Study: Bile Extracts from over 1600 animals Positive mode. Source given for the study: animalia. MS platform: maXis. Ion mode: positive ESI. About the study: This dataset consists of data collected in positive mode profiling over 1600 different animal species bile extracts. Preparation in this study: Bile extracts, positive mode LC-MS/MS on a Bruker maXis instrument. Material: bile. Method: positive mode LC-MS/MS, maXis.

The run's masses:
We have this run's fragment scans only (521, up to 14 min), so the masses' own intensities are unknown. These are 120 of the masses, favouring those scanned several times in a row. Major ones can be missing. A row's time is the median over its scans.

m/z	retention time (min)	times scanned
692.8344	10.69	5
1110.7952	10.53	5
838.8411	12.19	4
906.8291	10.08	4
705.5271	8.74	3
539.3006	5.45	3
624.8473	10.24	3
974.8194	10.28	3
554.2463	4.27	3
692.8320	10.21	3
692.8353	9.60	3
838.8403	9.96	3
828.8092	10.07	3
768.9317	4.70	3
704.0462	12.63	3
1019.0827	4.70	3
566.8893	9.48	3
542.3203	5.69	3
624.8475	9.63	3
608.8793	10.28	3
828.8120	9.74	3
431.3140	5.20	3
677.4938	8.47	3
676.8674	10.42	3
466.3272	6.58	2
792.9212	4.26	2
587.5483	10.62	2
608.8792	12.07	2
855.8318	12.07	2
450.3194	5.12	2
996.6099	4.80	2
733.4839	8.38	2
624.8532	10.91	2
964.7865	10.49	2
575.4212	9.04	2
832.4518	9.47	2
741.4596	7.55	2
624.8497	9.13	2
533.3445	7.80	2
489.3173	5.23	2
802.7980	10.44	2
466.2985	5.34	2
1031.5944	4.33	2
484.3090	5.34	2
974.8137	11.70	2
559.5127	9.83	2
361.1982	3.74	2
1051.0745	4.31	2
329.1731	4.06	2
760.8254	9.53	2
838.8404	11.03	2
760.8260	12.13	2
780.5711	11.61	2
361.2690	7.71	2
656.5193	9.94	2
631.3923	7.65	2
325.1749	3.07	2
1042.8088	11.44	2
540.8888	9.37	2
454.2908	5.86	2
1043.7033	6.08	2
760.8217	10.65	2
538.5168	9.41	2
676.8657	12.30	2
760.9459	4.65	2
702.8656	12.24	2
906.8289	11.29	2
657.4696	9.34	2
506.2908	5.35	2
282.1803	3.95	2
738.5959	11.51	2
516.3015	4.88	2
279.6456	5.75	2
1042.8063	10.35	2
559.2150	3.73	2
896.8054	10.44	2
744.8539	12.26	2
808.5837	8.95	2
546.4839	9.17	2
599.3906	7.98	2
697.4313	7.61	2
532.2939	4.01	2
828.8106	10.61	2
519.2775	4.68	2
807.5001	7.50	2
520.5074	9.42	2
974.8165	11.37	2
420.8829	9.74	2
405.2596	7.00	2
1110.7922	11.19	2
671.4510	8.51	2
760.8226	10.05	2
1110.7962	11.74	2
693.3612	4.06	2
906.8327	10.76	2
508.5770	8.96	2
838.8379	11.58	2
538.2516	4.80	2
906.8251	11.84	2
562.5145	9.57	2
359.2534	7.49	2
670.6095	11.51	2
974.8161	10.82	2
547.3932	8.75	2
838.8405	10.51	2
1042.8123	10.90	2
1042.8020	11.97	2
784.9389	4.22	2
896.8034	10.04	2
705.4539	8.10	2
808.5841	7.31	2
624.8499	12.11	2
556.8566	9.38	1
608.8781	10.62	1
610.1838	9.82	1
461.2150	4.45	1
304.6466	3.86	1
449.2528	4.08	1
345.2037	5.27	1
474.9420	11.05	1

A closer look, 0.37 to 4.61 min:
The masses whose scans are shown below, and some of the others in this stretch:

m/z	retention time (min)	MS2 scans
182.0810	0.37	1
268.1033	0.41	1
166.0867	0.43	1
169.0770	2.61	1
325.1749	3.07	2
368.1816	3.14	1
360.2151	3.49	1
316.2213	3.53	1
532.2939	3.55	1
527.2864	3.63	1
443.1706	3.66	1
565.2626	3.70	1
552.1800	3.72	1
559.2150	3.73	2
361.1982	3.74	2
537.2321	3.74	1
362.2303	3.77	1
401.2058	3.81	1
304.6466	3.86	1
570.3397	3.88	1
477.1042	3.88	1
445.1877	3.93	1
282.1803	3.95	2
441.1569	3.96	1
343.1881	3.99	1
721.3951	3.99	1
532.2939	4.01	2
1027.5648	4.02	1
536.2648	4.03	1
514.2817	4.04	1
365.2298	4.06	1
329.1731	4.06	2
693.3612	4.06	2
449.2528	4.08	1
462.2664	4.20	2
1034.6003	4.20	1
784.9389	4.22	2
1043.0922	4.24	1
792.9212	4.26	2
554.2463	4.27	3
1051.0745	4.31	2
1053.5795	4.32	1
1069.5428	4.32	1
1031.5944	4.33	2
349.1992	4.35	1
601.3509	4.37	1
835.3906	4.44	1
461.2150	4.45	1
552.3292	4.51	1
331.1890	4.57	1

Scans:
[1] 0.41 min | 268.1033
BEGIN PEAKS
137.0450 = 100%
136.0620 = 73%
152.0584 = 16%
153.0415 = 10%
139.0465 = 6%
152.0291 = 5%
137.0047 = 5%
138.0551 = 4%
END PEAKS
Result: [M+H]+ of C10H13N5O4, probably Adenosine, Nc1ncnc2c1ncn2C1OC(CO)C(O)C1O. This scan alone may not settle the call. Confidence 0.73.
Fragment ions:
- 137.0450 C5H5N4O+
- 136.0620 C5H6N5+ protonated adenine
Chance of each structure for C10H13N5O4 [M+H]+:
- Adenosine, Nc1ncnc2c1ncn2C1OC(CO)C(O)C1O: 73%
- not listed: 27%

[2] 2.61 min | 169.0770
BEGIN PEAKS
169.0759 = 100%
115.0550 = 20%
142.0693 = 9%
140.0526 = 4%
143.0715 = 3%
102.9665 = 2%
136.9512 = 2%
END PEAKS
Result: [M+H]+ of C11H8N2; best candidate, uncertain: Norharman, c1ccc2c(c1)[nH]c1cnccc12. Confidence 0.52.
Fragment ions:
- 169.0759 precursor
- 115.0550 C9H7+ (loss of C2H2N2)
Chance of each structure for C11H8N2 [M+H]+:
- Norharman, c1ccc2c(c1)[nH]c1cnccc12: 52%
- 5-Carboline, c1ccc2c(c1)[nH]c1ccncc12: 4%
- not listed: 44%

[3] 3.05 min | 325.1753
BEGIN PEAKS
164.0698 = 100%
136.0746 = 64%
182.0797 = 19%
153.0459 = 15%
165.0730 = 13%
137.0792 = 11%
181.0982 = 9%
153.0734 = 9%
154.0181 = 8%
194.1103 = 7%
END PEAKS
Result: Best ion formula, uncertain: C16H25N2O5+. The call may need more than this one scan. Confidence 0.70.
Fragment ions:
- 182.0797 C9H12NO3+
- 181.0982 C9H13N2O2+
- 164.0698 C9H10NO2+
- 136.0746 C8H10NO+

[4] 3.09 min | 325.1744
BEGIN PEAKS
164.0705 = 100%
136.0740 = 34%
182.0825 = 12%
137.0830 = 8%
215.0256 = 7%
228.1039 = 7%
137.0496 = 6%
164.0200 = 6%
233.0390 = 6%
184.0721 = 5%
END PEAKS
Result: Best ion formula, uncertain: C16H25N2O5+. The call may need more than this one scan. Confidence 0.70.
Fragment ions:
- 182.0825 C9H12NO3+
- 164.0705 C9H10NO2+
- 136.0740 C8H10NO+

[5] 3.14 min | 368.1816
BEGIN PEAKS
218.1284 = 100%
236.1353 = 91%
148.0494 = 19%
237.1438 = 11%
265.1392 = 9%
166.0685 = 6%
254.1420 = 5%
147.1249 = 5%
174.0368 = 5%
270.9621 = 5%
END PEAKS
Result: Likely formula C17H25N3O6 ([M+H]+, ion C17H26N3O6+). Confidence 0.93. Class: Pyrimidine nucleosides.
Fragment ions:
- 265.1392 C10H21N2O6+
- 237.1438 C9H21N2O5+
- 218.1284 C12H16N3O+
- 166.0685 C5H12NO5+
- 148.0494 C7H6N3O+
Chance of each structure for C17H25N3O6 [M+H]+:
- CCCCCC(O)c1cnc2ccn(C3OC(CO)C(O)C3O)c(=O)n12 (in silico): 15%
- not listed: 85%

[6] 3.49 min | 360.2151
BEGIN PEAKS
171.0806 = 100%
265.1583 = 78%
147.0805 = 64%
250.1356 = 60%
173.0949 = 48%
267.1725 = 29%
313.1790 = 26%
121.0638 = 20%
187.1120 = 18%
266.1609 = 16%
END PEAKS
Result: Best ion formula, uncertain: C21H30NO4+. Confidence 0.62.
Fragment ions:
- 313.1790 C20H25O3+ (loss of CH5NO)
- 267.1725 C19H23O+ (loss of C2H7NO3)
- 265.1583 C19H21O+
- 187.1120 C13H15O+
- 173.0949 C12H13O+
- 171.0806 C12H11O+
- 147.0805 C10H11O+
- 121.0638 C8H9O+

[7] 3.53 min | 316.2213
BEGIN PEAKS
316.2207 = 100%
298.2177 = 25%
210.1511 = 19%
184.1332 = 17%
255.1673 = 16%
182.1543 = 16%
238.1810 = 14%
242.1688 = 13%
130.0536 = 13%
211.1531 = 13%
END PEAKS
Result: Unassigned.

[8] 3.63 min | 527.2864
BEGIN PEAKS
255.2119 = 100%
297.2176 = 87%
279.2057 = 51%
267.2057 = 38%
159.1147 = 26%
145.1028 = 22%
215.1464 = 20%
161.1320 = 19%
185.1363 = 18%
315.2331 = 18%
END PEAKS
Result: Best ion formula, uncertain: C27H43O10+. This scan alone may not settle the call. Confidence 0.74.
Fragment ions:
- 315.2331 C21H31O2+
- 297.2176 C21H29O+
- 255.2119 C19H27+
- 161.1320 C12H17+
- 159.1147 C12H15+

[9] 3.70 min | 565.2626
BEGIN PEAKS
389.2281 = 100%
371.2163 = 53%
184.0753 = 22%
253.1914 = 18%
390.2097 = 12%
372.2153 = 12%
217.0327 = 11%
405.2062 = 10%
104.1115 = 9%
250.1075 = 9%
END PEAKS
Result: The ion is C27H42NaO11+. This scan alone may not settle the call. Confidence 0.93.
Fragment ions:
- 389.2281 C21H34NaO5+

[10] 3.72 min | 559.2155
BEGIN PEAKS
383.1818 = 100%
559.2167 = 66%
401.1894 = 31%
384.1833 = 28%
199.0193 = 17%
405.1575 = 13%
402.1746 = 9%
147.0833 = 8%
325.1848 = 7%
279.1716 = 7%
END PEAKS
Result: Best ion formula, uncertain: C27H36NaO11+. Confidence 0.52.
Fragment ions:
- 559.2167 precursor
- 401.1894 C21H30NaO6+
- 383.1818 C21H28NaO5+
- 325.1848 C14H29O8+

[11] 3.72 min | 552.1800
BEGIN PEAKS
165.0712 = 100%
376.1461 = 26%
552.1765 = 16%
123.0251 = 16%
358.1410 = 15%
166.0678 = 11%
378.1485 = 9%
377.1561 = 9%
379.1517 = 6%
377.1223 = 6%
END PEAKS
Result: [M+H]+ of C27H31ClFNO8; a weak lead is Haloperidol glucuronide, O=C(CCCN1CCC(OC2OC(C(=O)O)C(O)C(O)C2O)(c2ccc(Cl)cc2)CC1)c1ccc(F)cc1 or something close to it. Confidence 0.53. Class: Organooxygen compounds.
Fragment ions:
- 552.1765 precursor
- 377.1223 C19H21O8+
- 376.1461 C21H24ClFNO2+
- 165.0712 C10H10FO+
- 123.0251 C7H4FO+

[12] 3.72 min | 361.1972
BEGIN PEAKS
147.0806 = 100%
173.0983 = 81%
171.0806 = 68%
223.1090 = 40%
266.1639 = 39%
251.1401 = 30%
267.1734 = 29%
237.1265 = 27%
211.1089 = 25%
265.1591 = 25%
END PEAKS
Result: [M+H]+ of C21H28O5; probably prednisolone, CC12C=CC(=O)C=C1CCC1C2C(O)CC2(C)C1CCC2(O)C(=O)CO or a near isomer. Confidence 0.82. Class: Steroids and steroid derivatives.
Fragment ions:
- 267.1734 C19H23O+ (loss of C2H6O4)
- 265.1591 C19H21O+
- 251.1401 C18H19O+
- 211.1089 C15H15O+
- 171.0806 C12H11O+
- 147.0806 C10H11O+
Chance of each structure for C21H28O5 [M+H]+:
- prednisolone, CC12C=CC(=O)C=C1CCC1C2C(O)CC2(C)C1CCC2(O)C(=O)CO: 40%
- CC12C=CC(=O)C=C1C(O)CC1C2CCC2(C)C1CCC2(O)C(=O)CO: 14%
- CC12C=CC(=O)C=C1CCC1C2CCC2(C)C(O)(C(=O)CO)CCC12O: 8%
- CC1CC2C3CCC4=CC(=O)C=CC4(C)C3C(O)CC2(O)C1C(=O)CO: 8%
- CC12C=CC(=O)C=C1CC(O)C1C2CCC2(C)C1CCC2(O)C(=O)CO: 7%
- not listed: 23%

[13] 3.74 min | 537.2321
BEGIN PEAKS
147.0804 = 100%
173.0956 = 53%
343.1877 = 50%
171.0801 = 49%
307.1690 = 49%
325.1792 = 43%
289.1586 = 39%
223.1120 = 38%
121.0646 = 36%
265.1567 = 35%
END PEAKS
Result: Likely formula C27H36O11 ([M+H]+, ion C27H37O11+). Confidence 0.92. Class: Steroids and steroid derivatives.
Fragment ions:
- 343.1877 C21H27O4+
- 325.1792 C21H25O3+
- 307.1690 C21H23O2+
- 289.1586 C21H21O+
- 265.1567 C19H21O+
- 223.1120 C16H15O+
- 173.0956 C12H13O+
- 171.0801 C12H11O+
- 147.0804 C10H11O+
- 121.0646 C8H9O+
Chance of each structure for C27H36O11 [M+H]+:
- CC12C=CC(=O)C=C1CCC1C2C(O)CC2(C)C1CCC2(O)C(=O)COC1OC(C(=O)O)C(O)C(O)C1O: 44%
- not listed: 56%

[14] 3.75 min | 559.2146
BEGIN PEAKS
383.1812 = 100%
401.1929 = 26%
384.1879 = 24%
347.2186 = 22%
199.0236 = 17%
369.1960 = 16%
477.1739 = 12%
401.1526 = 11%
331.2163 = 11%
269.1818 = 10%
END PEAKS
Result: Elutes with scan 13, and the two masses fit one molecule, C27H36O11, as [M+H]+ there and [M+Na]+ here. [M+Na]+ of C27H36O11; a weak lead is CC12C=CC(=O)C=C1CCC1C2C(O)CC2(C)C1CCC2(O)C(=O)COC1OC(C(=O)O)C(O)C(O)C1O or something close to it. Confidence 0.51. Class: Steroids and steroid derivatives. Another ion of the same compound would help confirm this.
Fragment ions:
- 401.1526 C20H26NaO7+
- 383.1812 C21H28NaO5+
- 199.0236 C8H7O6+

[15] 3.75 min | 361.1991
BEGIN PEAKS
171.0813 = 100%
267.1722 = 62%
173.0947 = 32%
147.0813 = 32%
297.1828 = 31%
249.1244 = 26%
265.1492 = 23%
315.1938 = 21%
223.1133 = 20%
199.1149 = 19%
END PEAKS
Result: [M+H]+ of C21H28O5; best candidate, uncertain: prednisolone, CC12C=CC(=O)C=C1CCC1C2C(O)CC2(C)C1CCC2(O)C(=O)CO. Confidence 0.63. Class: Steroids and steroid derivatives.
Fragment ions:
- 315.1938 C20H27O3+ (loss of CH2O2)
- 297.1828 C20H25O2+ (loss of CH2O2 + H2O)
- 267.1722 C19H23O+ (loss of C2H6O4)
- 249.1244 C18H17O+
- 173.0947 C12H13O+
- 171.0813 C12H11O+
- 147.0813 C10H11O+
Chance of each structure for C21H28O5 [M+H]+:
- prednisolone, CC12C=CC(=O)C=C1CCC1C2C(O)CC2(C)C1CCC2(O)C(=O)CO: 63%
- CC12C=CC(=O)C=C1C(O)CC1C2CCC2(C)C1CCC2(O)C(=O)CO: 11%
- CC12C=CC(=O)C=C1CC(O)C1C2CCC2(C)C1CCC2(O)C(=O)CO: 9%
- not listed: 17%

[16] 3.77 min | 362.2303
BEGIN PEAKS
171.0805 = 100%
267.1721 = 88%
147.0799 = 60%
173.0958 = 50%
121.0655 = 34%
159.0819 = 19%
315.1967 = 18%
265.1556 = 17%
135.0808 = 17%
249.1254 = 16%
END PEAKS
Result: Likely formula C21H28O4 ([M+NH4]+, ion C21H32NO4+). Confidence 0.82. Class: Steroids and steroid derivatives.
Fragment ions:
- 315.1967 C20H27O3+ (loss of CH5NO)
- 267.1721 C19H23O+
- 265.1556 C19H21O+
- 249.1254 C18H17O+
- 173.0958 C12H13O+
- 171.0805 C12H11O+
- 147.0799 C10H11O+
- 135.0808 C9H11O+
- 121.0655 C8H9O+
Chance of each structure for C21H28O4 [M+NH4]+:
- Deprodone, CC(=O)C1(O)CCC2C3CCC4=CC(=O)C=CC4(C)C3C(O)CC21C: 35%
- not listed: 65%

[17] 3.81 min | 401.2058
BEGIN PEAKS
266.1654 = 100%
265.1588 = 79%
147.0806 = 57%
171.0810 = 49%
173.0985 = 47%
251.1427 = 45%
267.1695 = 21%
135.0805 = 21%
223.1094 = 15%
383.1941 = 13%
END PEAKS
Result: Losses from the precursor: H2O to 383.1941.

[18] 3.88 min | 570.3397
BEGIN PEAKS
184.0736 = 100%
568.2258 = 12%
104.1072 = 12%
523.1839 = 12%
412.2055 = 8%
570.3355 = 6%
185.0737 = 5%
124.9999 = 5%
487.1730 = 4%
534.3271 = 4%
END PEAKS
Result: A weak lead: LPC 18:1;O3, C26H52NO10P, [M+H]+. This scan alone may not settle the call. Confidence 0.87.
Fragment ions:
- 570.3355 precursor
- 412.2055 C17H35NO8P+
- 124.9999 C2H6O4P+
- 104.1072 C5H14NO+

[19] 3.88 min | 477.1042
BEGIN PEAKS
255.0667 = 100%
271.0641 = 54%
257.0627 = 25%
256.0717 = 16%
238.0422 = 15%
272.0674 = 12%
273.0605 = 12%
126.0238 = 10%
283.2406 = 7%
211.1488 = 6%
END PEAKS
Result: [M+H]+ of C22H21ClN2O8; a weak lead is CN1C(=O)C(OC2OC(C(=O)O)C(O)C(O)C2O)N=C(c2ccccc2)c2cc(Cl)ccc21 or something close to it. This scan alone may not settle the call. Confidence 0.56.
Fragment ions:
- 271.0641 C15H12ClN2O+
- 257.0627 C11H13O7+
- 238.0422 C15H9ClN+
- 211.1488 C16H19+

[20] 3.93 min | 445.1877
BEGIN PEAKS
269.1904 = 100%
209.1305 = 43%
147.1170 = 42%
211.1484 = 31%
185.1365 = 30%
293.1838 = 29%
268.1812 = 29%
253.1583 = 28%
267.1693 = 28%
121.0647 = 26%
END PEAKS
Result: Fragments with one fitting formula: 147.1170 C11H15+. Formula candidates: C22H29N4O4S+, score 0.10.

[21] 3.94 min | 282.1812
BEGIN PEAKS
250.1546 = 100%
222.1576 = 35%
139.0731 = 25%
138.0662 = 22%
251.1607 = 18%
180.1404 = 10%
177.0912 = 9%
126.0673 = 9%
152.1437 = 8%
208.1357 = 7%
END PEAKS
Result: Likely formula C14H23N3O3 ([M+H]+, ion C14H24N3O3+). Confidence 0.83.
Fragment ions:
- 250.1546 C13H20N3O2+ (loss of CH4O)
- 222.1576 C12H20N3O+ (loss of C2H4O2)
- 177.0912 C11H13O2+
- 152.1437 C10H18N+
- 138.0662 C6H8N3O+

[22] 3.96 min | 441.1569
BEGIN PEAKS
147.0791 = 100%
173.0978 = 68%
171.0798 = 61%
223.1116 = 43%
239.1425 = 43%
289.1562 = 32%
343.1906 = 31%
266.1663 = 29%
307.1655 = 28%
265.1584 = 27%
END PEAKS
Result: [M+H]+ of C21H28O8S; a weak lead is CC12C=CC(=O)C=C1CCC1C2C(O)CC2(C)C1CCC2(O)C(=O)COS(=O)(=O)O or something close to it. Confidence 0.50. Class: Steroids and steroid derivatives.
Fragment ions:
- 343.1906 C21H27O4+ (loss of H2O4S)
- 239.1425 C17H19O+
- 223.1116 C16H15O+
- 173.0978 C9H17OS+
- 171.0798 C12H11O+
- 147.0791 C10H11O+
Chance of each structure for C21H28O8S [M+H]+:
- CC12C=CC(=O)C=C1CCC1C2C(O)CC2(C)C1CCC2(O)C(=O)COS(=O)(=O)O: 43%
- CC12C=CC(=O)C=C1CCC1C2C(O)CC2(C)C1CCC2(OS(=O)(=O)O)C(=O)CO: 15%
- not listed: 42%

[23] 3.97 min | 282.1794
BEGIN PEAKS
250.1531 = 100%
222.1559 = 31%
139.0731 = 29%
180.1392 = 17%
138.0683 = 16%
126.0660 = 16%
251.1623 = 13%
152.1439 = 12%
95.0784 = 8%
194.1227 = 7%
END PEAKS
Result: Likely formula C14H23N3O3 ([M+H]+, ion C14H24N3O3+). Confidence 0.79.
Fragment ions:
- 250.1531 C13H20N3O2+ (loss of CH4O)
- 180.1392 C11H18NO+
- 152.1439 C10H18N+
- 126.0660 C5H8N3O+

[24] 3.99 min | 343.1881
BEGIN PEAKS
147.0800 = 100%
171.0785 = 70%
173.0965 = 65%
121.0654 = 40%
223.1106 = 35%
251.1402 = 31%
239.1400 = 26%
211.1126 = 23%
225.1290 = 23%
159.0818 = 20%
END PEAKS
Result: The ion is C21H27O4+. Confidence 1.00. Class: Steroids and steroid derivatives.
Fragment ions:
- 251.1402 C18H19O+ (loss of C3H8O3)
- 239.1400 C17H19O+
- 225.1290 C16H17O+
- 223.1106 C16H15O+
- 211.1126 C15H15O+
- 173.0965 C12H13O+
- 171.0785 C12H11O+
- 147.0800 C10H11O+
- 121.0654 C8H9O+

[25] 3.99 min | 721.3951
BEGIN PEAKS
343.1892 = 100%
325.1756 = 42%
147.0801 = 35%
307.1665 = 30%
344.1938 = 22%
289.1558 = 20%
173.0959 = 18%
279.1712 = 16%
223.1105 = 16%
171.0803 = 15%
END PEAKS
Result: Level 2: prednisolone | C21H28O5 | [2M+H]+ | CC12C=CC(=O)C=C1CCC1C2C(O)CC2(C)C1CCC2(O)C(=O)CO. Compound class: Steroids and steroid derivatives.
Fragment ions:
- 343.1892 C21H27O4+
- 325.1756 C21H25O3+
- 307.1665 C21H23O2+
- 289.1558 C21H21O+
- 279.1712 C20H23O+
- 223.1105 C16H15O+
- 173.0959 C12H13O+
- 171.0803 C12H11O+
- 147.0801 C10H11O+

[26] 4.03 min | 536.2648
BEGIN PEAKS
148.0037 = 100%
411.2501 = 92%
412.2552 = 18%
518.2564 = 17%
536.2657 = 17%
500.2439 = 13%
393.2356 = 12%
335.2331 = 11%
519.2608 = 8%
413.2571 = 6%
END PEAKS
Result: [M+Na]+ of C26H43NO7S; a weak lead is CC(CCC(=O)NCCS(=O)(=O)O)C1CCC2C3C(O)CC4CC(O)CCC4(C)C3CC(=O)C12C or something close to it. Confidence 0.61. Class: Steroids and steroid derivatives.
Fragment ions:
- 536.2657 precursor
- 518.2564 C26H41NNaO6S+ (loss of H2O)

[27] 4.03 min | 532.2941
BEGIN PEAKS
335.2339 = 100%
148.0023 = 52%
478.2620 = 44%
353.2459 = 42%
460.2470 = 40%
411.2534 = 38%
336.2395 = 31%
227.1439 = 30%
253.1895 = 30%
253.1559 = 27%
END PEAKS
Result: Best ion formula, uncertain: C26H46NO8S+. Confidence 0.57.
Fragment ions:
- 478.2620 C26H40NO5S+ (loss of 3 H2O)
- 411.2534 C23H39O4S+
- 335.2339 C24H31O+
- 253.1559 C18H21O+

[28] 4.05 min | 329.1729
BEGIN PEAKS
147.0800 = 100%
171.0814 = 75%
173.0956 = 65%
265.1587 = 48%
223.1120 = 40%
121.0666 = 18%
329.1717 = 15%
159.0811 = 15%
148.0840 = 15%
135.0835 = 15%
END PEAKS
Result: The ion is C20H25O4+. This scan alone may not settle the call. Confidence 0.97.
Fragment ions:
- 329.1717 precursor
- 265.1587 C19H21O+ (loss of CH2O2 + H2O)
- 223.1120 C16H15O+
- 173.0956 C12H13O+
- 171.0814 C12H11O+
- 159.0811 C11H11O+
- 147.0800 C10H11O+

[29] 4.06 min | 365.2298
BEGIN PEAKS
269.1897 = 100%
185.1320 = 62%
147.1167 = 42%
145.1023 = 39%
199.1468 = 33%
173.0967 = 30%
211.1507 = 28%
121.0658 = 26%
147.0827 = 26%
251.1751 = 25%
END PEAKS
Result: Best ion formula, uncertain: C21H33O5+. Confidence 0.56.
Fragment ions:
- 269.1897 C19H25O+
- 199.1468 C15H19+
- 185.1320 C14H17+
- 173.0967 C12H13O+
- 147.1167 C11H15+
- 145.1023 C11H13+
- 121.0658 C8H9O+

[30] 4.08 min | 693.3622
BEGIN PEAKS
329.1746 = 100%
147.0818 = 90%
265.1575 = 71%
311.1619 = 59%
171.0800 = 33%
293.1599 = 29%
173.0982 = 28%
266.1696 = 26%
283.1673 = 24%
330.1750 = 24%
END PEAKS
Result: Best ion formula, uncertain: C40H53O10+. Another ion of the same compound would help confirm this. Confidence 0.68.
Fragment ions:
- 329.1746 C20H25O4+
- 311.1619 C20H23O3+
- 293.1599 C13H25O7+
- 283.1673 C19H23O2+
- 265.1575 C19H21O+
- 171.0800 C12H11O+

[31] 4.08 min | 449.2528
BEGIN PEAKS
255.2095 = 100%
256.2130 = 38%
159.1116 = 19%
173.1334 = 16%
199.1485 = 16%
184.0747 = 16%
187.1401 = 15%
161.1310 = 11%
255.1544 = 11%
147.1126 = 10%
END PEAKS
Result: Best ion formula, uncertain: C25H37O7+. Confidence 0.80.
Fragment ions:
- 255.2095 C19H27+
- 199.1485 C15H19+
- 173.1334 C13H17+
- 161.1310 C12H17+

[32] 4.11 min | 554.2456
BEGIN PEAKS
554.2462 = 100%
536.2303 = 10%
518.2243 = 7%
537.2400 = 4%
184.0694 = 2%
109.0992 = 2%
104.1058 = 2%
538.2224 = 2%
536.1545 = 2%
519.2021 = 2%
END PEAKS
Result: Best ion formula, uncertain: C29H36N3O8+. This scan alone may not settle the call. Confidence 0.71.
Fragment ions:
- 554.2462 precursor
- 518.2243 C29H32N3O6+ (loss of 2 H2O)
- 184.0694 C7H10N3O3+
- 109.0992 C8H13+
- 104.1058 C5H14NO+

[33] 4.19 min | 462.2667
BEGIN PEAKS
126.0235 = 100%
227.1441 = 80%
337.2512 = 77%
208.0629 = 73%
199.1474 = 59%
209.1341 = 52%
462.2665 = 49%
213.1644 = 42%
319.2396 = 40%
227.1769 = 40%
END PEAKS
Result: Best ion formula, uncertain: C26H40NO4S+. Confidence 0.64.
Fragment ions:
- 462.2665 precursor
- 319.2396 C24H31+
- 227.1769 C17H23+
- 209.1341 C13H21S+
- 208.0629 C7H14NO4S+
- 199.1474 C15H19+

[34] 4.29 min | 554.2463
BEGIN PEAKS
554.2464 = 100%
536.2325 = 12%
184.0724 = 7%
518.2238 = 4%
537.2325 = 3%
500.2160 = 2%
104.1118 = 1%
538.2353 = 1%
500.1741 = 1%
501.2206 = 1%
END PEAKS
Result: Losses from the precursor: H2O to 536.2325, 2 H2O to 518.2238, 3 H2O to 500.2160.

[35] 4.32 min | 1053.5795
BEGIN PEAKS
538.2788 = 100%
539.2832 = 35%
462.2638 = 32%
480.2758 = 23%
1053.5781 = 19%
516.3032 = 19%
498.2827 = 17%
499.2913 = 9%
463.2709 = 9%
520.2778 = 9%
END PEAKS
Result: The ion is C52H90N2NaO14S2+. Some main peaks are unassigned, so the spectrum may be mixed.

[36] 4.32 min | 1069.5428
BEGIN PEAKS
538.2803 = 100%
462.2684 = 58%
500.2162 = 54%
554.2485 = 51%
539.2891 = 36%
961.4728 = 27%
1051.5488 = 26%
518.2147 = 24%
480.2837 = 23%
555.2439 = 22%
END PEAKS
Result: The ion is C52H90KN2O14S2+. Another ion of the same compound would help confirm this.

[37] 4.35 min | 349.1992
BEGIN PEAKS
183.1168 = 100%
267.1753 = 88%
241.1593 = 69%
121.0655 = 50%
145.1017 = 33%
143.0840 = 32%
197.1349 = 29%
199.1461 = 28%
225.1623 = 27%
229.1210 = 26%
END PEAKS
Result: Likely formula C20H28O5 ([M+H]+, ion C20H29O5+). Confidence 0.82.
Fragment ions:
- 267.1753 C19H23O+
- 241.1593 C17H21O+
- 229.1210 C15H17O2+
- 225.1623 C17H21+
- 199.1461 C15H19+
- 183.1168 C14H15+
- 145.1017 C11H13+
- 143.0840 C11H11+
- 121.0655 C8H9O+
Chance of each structure for C20H28O5 [M+H]+:
- CC12CCC(=O)C=C1CCC1C2C(O)CC2(C)C1CCC2(O)C(=O)O: 44%
- CC12C(=CC(=O)CC1O)CCC1C2CCC2(C)C1CCC2(O)C(=O)O: 15%
- CC12CCC(=O)C=C1CCC1C3CCC(O)(C(=O)CO)C3CC(O)C12: 8%
- CC(=O)C1(O)CCC2C3CCC4=CC(=O)OC(O)C4(C)C3CCC21C: 4%
- not listed: 29%

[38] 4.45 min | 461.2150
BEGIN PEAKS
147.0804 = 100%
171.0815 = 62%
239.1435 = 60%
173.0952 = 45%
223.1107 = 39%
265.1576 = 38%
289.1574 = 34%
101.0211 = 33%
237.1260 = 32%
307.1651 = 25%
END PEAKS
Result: Tentative: Prednisolone hemisuccinate (C25H32O8, [M+H]+), CC12C=CC(=O)C=C1CCC1C2C(O)CC2(C)C1CCC2(O)C(=O)COC(=O)CCC(=O)O, or a close isomer. (Lipids and lipid-like molecules > Steroids and steroid derivatives).
Fragment ions:
- 307.1651 C21H23O2+
- 265.1576 C19H21O+
- 239.1435 C17H19O+
- 237.1260 C17H17O+
- 223.1107 C16H15O+
- 173.0952 C12H13O+
- 171.0815 C12H11O+
- 147.0804 C10H11O+

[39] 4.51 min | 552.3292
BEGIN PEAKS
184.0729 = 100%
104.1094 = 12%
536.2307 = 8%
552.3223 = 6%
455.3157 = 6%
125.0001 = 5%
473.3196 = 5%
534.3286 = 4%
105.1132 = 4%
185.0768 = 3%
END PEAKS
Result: Best ion formula, uncertain: C26H51NO9P+. Confidence 0.79.
Fragment ions:
- 552.3223 precursor
- 184.0729 C5H15NO4P+
- 125.0001 C2H6O4P+

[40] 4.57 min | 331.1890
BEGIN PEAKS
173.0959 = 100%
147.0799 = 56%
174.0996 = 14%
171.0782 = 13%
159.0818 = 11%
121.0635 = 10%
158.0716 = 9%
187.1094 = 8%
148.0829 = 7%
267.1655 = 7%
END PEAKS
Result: Likely formula C20H26O4 ([M+H]+, ion C20H27O4+). Confidence 0.77. Class: Steroids and steroid derivatives.
Fragment ions:
- 187.1094 C13H15O+
- 173.0959 C12H13O+
- 171.0782 C12H11O+
- 147.0799 C10H11O+
- 121.0635 C8H9O+
Chance of each structure for C20H26O4 [M+H]+:
- CC12C=CC(=O)C=C1CCC1C2C(O)CC2(C)C(C(=O)O)CCC12: 21%
- COc1ccc2c(c1)CCC1C2CCC2(C)C(O)CC(C(=O)O)C12: 5%
- not listed: 74%

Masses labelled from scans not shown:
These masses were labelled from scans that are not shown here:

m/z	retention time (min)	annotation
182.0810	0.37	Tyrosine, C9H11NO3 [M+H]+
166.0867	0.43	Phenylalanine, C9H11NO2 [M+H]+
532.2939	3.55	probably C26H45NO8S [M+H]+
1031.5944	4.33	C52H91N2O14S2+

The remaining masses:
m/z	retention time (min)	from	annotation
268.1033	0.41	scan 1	likely Adenosine, C10H13N5O4 [M+H]+
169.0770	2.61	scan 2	tentatively Norharman, C11H8N2 [M+H]+
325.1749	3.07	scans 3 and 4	tentatively C16H25N2O5+
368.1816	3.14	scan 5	probably C17H25N3O6 [M+H]+
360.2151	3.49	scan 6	tentatively C21H30NO4+
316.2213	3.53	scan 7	not assigned
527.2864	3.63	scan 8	tentatively C27H43O10+
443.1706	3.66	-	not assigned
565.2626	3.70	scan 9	probably C27H42NaO11+
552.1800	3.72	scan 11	tentatively Haloperidol glucuronide or an isomer, C27H31ClFNO8 [M+H]+
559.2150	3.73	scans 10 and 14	tentatively CC12C=CC(=O)C=C1CCC1C2C(O)CC2(C)C1CCC2(O)C(=O)COC1OC(C(=O)O)C(O)C(O)C1O or an isomer, C27H36O11 [M+Na]+
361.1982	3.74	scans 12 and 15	likely prednisolone or an isomer, C21H28O5 [M+H]+
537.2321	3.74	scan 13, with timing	probably [M+H]+ of the molecule that gives 559.2150 (C27H36O11)
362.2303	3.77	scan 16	probably C21H28O4 [M+NH4]+
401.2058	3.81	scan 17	not assigned
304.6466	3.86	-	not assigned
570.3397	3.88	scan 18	tentatively LPC 18:1;O3, C26H52NO10P [M+H]+
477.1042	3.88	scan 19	tentatively CN1C(=O)C(OC2OC(C(=O)O)C(O)C(O)C2O)N=C(c2ccccc2)c2cc(Cl)ccc21 or an isomer, C22H21ClN2O8 [M+H]+
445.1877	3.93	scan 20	not assigned
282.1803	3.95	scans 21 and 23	probably C14H23N3O3 [M+H]+
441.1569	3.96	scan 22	tentatively CC12C=CC(=O)C=C1CCC1C2C(O)CC2(C)C1CCC2(O)C(=O)COS(=O)(=O)O or an isomer, C21H28O8S [M+H]+
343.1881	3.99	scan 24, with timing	probably [M+H-H2O]+ of the molecule that gives 721.3951 (putatively prednisolone)
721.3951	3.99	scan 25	putatively prednisolone, C21H28O5 [2M+H]+
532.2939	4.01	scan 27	tentatively C26H46NO8S+
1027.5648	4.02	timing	probably [2M+H]+ of the molecule that gives 536.2648 (C26H43NO7S)
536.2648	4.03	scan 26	tentatively CC(CCC(=O)NCCS(=O)(=O)O)C1CCC2C3C(O)CC4CC(O)CCC4(C)C3CC(=O)C12C or an isomer, C26H43NO7S [M+Na]+
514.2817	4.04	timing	probably [M+H]+ of the molecule that gives 536.2648 (C26H43NO7S)
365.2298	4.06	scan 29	tentatively C21H33O5+
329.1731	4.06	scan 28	probably C20H25O4+
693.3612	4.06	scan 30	tentatively C40H53O10+
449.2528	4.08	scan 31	tentatively C25H37O7+
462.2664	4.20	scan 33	tentatively C26H40NO4S+
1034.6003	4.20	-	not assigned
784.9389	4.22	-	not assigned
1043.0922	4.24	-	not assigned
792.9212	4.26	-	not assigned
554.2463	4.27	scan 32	tentatively C29H36N3O8+
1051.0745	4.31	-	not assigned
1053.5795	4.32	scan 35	probably C52H90N2NaO14S2+ (the spectrum may be mixed)
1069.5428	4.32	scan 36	probably C52H90KN2O14S2+
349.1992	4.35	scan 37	probably C20H28O5 [M+H]+
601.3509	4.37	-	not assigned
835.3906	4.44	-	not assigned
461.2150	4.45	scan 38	tentatively Prednisolone hemisuccinate or an isomer, C25H32O8 [M+H]+
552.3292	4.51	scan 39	tentatively C26H51NO9P+
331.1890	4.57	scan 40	probably C20H26O4 [M+H]+

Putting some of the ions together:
- At 3.73 min, 2 masses probably come from one molecule, tentatively CC12C=CC(=O)C=C1CCC1C2C(O)CC2(C)C1CCC2(O)C(=O)COC1OC(C(=O)O)C(O)C(O)C1O or an isomer (C27H36O11): 559.2150 [M+Na]+ and 537.2321 [M+H]+.
- At 3.99 min, 2 masses probably come from one molecule, putatively prednisolone (C21H28O5): 721.3951 [2M+H]+ and 343.1881 [M+H-H2O]+.
- At 4.03 min, 3 masses probably come from one molecule, tentatively CC(CCC(=O)NCCS(=O)(=O)O)C1CCC2C3C(O)CC4CC(O)CCC4(C)C3CC(=O)C12C or an isomer (C26H43NO7S): 536.2648 [M+Na]+, 514.2817 [M+H]+ and 1027.5648 [2M+H]+.